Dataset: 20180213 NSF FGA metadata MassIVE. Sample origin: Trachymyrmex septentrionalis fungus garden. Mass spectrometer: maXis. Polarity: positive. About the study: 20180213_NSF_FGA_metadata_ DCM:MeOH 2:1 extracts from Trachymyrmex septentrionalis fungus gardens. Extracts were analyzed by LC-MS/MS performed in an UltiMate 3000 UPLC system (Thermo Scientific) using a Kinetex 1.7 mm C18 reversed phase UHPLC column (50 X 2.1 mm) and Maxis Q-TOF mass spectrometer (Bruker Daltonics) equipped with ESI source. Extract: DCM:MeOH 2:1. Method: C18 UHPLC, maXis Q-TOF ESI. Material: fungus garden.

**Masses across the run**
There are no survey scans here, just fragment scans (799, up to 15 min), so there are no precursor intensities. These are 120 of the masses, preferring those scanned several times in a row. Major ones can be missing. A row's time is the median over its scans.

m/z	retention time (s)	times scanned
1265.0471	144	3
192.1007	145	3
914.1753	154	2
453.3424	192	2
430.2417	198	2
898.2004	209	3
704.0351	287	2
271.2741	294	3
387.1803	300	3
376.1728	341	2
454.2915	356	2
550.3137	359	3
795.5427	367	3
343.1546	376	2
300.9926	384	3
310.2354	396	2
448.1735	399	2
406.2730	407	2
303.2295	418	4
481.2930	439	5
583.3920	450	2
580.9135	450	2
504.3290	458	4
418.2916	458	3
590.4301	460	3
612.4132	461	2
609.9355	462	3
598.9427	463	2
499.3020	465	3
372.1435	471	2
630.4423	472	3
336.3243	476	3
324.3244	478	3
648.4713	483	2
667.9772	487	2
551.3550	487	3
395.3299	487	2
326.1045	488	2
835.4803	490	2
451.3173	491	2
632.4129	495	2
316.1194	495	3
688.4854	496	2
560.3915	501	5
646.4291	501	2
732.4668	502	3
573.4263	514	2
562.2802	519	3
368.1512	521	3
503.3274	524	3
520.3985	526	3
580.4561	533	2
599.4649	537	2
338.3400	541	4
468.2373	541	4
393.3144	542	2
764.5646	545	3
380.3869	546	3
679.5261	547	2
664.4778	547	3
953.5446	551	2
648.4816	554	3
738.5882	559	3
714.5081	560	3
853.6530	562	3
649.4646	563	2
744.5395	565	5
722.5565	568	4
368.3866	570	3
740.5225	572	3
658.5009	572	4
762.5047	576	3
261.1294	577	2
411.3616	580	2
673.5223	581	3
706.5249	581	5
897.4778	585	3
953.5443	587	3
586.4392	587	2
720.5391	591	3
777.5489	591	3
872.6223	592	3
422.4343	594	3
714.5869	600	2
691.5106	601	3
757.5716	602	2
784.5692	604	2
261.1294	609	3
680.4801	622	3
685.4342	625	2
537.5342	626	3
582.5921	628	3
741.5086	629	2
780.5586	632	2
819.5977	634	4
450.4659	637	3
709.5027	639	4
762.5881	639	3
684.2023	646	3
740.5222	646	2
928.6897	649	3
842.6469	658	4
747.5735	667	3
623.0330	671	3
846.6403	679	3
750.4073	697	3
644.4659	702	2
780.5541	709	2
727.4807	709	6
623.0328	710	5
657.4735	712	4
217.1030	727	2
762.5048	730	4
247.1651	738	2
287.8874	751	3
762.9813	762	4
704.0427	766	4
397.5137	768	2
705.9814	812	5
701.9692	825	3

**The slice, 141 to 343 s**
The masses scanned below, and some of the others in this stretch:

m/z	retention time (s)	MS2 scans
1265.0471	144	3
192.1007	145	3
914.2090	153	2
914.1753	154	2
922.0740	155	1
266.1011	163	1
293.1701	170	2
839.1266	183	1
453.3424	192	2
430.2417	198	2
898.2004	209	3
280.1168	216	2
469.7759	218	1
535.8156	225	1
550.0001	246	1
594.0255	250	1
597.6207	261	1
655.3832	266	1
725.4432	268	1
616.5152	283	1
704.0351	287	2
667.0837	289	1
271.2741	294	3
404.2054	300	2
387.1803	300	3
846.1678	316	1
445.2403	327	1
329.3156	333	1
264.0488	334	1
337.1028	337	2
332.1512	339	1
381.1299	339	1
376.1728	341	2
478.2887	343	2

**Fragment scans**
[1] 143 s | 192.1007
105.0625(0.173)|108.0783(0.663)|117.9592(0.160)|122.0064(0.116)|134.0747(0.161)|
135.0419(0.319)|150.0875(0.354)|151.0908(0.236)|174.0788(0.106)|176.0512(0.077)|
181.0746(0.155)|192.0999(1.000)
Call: Composition C11H14NO2+; not identified further. This scan alone may not settle the call. Some main peaks are unassigned, so the spectrum may be mixed.

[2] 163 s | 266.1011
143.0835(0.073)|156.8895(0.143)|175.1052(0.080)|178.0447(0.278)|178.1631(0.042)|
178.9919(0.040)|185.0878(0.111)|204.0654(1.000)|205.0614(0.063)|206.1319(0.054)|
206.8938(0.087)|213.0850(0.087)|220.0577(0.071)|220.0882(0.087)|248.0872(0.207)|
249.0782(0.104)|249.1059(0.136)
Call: Tentatively Meyeroguilline A, O=C(O)CCCCN1Cc2c(O)cc(O)cc2C1=O (C13H15NO5, [M+H]+). This scan alone may not settle the call.
Peak assignments: 204.0654 C11H10NO3+
Ranked candidates for C13H15NO5 [M+H]+: Meyeroguilline A, O=C(O)CCCCN1Cc2c(O)cc(O)cc2C1=O: 0.61; not listed: 0.39

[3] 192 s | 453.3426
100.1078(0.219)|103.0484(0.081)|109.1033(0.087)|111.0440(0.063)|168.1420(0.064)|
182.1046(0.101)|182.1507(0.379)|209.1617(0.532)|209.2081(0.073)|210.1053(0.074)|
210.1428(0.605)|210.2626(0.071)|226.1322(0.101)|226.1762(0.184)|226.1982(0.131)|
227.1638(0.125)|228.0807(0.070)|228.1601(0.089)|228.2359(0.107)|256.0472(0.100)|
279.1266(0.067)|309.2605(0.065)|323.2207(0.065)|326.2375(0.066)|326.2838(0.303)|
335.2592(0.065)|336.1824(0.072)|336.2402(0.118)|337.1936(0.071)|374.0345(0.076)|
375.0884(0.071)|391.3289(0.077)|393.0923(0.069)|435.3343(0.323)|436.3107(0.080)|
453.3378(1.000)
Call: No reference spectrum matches. Ranked ion formulas (unconfirmed): C24H45N4O4+ 0.25. Mass differences fit H2O to 435.3343.

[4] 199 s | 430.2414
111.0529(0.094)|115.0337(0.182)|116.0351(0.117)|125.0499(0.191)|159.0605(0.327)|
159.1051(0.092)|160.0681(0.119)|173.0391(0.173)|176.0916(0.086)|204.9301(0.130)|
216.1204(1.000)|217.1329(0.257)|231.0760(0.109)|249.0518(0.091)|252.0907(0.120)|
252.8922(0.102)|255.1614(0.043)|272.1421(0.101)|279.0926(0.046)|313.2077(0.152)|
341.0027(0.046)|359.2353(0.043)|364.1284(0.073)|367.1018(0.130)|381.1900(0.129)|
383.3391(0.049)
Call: Composition C21H36NO8+; not identified further. This scan alone may not settle the call. Some main peaks are unassigned, so the spectrum may be mixed.

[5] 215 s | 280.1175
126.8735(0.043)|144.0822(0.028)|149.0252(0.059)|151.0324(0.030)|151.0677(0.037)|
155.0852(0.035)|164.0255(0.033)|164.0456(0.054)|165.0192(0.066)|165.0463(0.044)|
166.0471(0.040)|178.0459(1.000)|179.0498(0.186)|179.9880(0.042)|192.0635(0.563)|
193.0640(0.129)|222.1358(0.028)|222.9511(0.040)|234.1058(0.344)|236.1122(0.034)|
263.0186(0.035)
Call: Composition C14H18NO5+; not identified further. This scan alone may not settle the call. Some main peaks are unassigned, so the spectrum may be mixed.

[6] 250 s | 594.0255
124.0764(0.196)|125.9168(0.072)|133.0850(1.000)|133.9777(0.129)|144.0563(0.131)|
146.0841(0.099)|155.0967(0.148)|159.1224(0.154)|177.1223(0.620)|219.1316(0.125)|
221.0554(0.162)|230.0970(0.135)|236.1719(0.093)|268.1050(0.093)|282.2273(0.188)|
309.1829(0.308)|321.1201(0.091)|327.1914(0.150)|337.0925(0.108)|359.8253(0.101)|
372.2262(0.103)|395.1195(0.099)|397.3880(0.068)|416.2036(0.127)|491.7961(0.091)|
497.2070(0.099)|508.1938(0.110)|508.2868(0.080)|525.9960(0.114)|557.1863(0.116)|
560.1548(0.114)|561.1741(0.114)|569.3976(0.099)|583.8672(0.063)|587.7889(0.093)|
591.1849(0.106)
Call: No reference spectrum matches. Formula: undetermined. Fragments with one fitting formula: 159.1224 C6H15N4O+, 124.0764 C7H10NO+.

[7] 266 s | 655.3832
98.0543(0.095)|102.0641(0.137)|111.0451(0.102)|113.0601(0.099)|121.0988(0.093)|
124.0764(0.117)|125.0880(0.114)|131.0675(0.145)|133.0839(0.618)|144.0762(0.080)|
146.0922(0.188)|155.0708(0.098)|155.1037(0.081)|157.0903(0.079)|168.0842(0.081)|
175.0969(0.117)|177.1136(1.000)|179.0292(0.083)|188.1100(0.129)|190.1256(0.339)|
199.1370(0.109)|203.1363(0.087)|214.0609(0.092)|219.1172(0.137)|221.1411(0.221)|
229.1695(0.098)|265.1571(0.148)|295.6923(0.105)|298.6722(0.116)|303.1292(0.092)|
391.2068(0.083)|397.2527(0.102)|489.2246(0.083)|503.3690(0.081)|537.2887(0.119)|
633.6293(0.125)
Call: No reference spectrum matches. Formula: undetermined. Fragments with one fitting formula: 124.0764 C7H10NO+, 111.0451 C6H7O2+.

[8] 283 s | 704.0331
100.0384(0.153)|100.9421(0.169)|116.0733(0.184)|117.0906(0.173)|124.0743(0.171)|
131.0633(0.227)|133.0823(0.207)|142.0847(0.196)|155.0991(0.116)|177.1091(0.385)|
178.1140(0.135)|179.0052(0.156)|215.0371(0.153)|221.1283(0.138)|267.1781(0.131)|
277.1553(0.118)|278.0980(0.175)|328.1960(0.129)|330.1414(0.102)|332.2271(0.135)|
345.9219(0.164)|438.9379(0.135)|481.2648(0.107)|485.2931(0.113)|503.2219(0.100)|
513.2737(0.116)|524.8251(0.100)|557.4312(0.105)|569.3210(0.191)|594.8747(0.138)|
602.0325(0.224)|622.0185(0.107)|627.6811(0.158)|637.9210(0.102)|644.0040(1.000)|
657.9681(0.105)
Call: C18H21F3N3O21S+ fits the precursor's mass; [M+H]+ of C18H20F3N3O21S. Structure not assigned.
Peak assignments: 644.0040 C17H17F3NO20S+; 155.0991 C5H13F2N2O+; 133.0823 C7H11F2+; 131.0633 C5H11N2S+; 124.0743 C7H10NO+; 117.0906 C6H13O2+; 100.0384 C4H6NO2+

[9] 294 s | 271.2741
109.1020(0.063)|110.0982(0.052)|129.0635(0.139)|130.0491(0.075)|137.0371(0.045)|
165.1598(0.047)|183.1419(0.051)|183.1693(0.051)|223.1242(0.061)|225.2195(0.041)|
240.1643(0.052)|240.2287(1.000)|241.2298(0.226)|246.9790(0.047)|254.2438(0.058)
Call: Ion formula probably C16H35N2O+. This scan alone may not settle the call. Some main peaks are unassigned, so the spectrum may be mixed.

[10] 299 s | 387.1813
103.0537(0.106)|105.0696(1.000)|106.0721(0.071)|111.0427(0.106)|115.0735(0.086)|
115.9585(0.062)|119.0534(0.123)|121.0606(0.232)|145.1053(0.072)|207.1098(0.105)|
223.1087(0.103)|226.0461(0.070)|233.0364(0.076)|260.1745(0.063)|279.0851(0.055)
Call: Tentatively Cc1ccc(C2OC3COC(c4ccc(C)cc4)OC3C(C(O)CO)O2)cc1 (C22H26O6, [M+H]+). This scan alone may not settle the call.
Peak assignments: 279.0851 C14H15O6+; 111.0427 C6H7O2+; 105.0696 C8H9+; 103.0537 C8H7+
Ranked candidates for C22H26O6 [M+H]+: Cc1ccc(C2OC3COC(c4ccc(C)cc4)OC3C(C(O)CO)O2)cc1: 0.59; Cc1ccccc1C1OC2COC(c3ccccc3C)OC2C(C(O)CO)O1: 0.03; not listed: 0.38

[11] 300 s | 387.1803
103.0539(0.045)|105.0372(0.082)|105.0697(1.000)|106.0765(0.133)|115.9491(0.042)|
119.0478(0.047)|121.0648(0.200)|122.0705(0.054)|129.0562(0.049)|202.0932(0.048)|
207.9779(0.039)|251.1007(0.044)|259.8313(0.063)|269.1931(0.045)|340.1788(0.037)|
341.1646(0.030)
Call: Tentatively Cc1ccc(C2OC3COC(c4ccc(C)cc4)OC3C(C(O)CO)O2)cc1 (C22H26O6, [M+H]+). This scan alone may not settle the call.
Peak assignments: 121.0648 C8H9O+; 119.0478 C8H7O+; 105.0697 C8H9+; 103.0539 C8H7+
Ranked candidates for C22H26O6 [M+H]+: Cc1ccc(C2OC3COC(c4ccc(C)cc4)OC3C(C(O)CO)O2)cc1: 0.60; Cc1ccccc1C1OC2COC(c3ccccc3C)OC2C(C(O)CO)O1: 0.03; not listed: 0.37

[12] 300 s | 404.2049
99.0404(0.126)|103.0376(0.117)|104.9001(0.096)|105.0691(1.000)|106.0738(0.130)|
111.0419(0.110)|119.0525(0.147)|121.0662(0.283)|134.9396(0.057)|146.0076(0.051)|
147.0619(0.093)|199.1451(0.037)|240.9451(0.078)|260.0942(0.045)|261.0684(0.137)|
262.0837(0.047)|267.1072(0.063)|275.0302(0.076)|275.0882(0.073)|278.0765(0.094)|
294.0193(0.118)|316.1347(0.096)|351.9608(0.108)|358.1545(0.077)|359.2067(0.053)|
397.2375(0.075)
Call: Elutes with scan 10, and together they fit one molecule, C22H26O6, as [M+H]+ there and [M+NH4]+ here. The ion is then C22H30NO6+.

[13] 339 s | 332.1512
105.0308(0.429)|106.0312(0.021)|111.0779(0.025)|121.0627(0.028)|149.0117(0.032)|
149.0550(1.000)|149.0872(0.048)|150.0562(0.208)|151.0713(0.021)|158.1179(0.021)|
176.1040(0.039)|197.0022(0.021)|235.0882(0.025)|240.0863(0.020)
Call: Ion formula probably C18H22NO5+. This ion alone may not settle the call. Some main peaks are unassigned, so the spectrum may be mixed.

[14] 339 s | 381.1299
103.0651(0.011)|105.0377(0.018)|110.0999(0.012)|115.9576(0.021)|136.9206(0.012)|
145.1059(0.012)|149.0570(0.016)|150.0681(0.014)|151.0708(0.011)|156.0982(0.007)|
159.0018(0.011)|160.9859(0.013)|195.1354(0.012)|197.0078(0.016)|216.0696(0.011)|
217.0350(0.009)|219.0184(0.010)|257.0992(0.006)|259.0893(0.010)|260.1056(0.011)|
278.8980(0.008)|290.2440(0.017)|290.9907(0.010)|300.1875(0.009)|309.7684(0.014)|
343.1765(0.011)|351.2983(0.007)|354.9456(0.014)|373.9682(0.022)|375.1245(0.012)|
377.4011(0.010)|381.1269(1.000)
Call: Ion formula probably C20H22NaO6+.

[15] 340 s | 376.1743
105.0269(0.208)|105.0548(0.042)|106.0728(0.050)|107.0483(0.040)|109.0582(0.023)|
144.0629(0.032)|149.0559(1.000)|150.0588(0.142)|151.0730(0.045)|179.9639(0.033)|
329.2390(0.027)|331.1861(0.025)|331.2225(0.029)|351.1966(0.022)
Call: Ion formula probably C20H26NO6+. Some main peaks are unassigned, so the spectrum may be mixed.

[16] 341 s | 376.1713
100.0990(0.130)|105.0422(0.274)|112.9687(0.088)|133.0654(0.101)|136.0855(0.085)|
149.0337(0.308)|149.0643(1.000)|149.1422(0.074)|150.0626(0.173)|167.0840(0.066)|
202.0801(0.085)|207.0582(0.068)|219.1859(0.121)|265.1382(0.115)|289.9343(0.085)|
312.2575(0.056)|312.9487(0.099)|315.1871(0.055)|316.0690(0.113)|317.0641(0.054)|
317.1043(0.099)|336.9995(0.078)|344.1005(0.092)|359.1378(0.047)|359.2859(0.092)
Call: Ion formula probably C20H26NO6+. This scan alone may not settle the call. Some main peaks are unassigned, so the spectrum may be mixed.

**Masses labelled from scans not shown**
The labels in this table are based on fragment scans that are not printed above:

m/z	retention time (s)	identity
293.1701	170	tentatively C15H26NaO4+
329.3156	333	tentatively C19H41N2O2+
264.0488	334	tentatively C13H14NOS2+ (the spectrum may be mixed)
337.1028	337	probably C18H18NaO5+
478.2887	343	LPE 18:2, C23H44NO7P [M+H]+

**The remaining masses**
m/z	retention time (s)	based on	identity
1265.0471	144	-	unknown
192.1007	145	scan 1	probably C11H14NO2+ (the spectrum may be mixed)
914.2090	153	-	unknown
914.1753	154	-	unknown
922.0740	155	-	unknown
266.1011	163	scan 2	tentatively Meyeroguilline A, C13H15NO5 [M+H]+
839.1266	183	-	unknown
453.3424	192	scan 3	unknown
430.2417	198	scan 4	probably C21H36NO8+ (the spectrum may be mixed)
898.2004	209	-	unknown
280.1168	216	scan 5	probably C14H18NO5+ (the spectrum may be mixed)
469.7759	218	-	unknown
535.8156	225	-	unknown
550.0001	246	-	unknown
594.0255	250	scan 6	unknown
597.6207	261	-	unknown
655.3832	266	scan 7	unknown
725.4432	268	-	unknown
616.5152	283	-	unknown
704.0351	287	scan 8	probably C18H20F3N3O21S [M+H]+
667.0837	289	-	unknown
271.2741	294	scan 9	tentatively C16H35N2O+ (the spectrum may be mixed)
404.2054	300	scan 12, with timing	probably [M+NH4]+ of the molecule that gives 387.1803 (C22H26O6)
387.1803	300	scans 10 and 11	tentatively Cc1ccc(C2OC3COC(c4ccc(C)cc4)OC3C(C(O)CO)O2)cc1, C22H26O6 [M+H]+
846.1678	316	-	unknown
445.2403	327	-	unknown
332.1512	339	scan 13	tentatively C18H22NO5+ (the spectrum may be mixed)
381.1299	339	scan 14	tentatively C20H22NaO6+
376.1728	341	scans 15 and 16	tentatively C20H26NO6+ (the spectrum may be mixed)

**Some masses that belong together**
- At 300 s, 2 masses probably come from one molecule, tentatively Cc1ccc(C2OC3COC(c4ccc(C)cc4)OC3C(C(O)CO)O2)cc1 (C22H26O6): 387.1803 [M+H]+ and 404.2054 [M+NH4]+.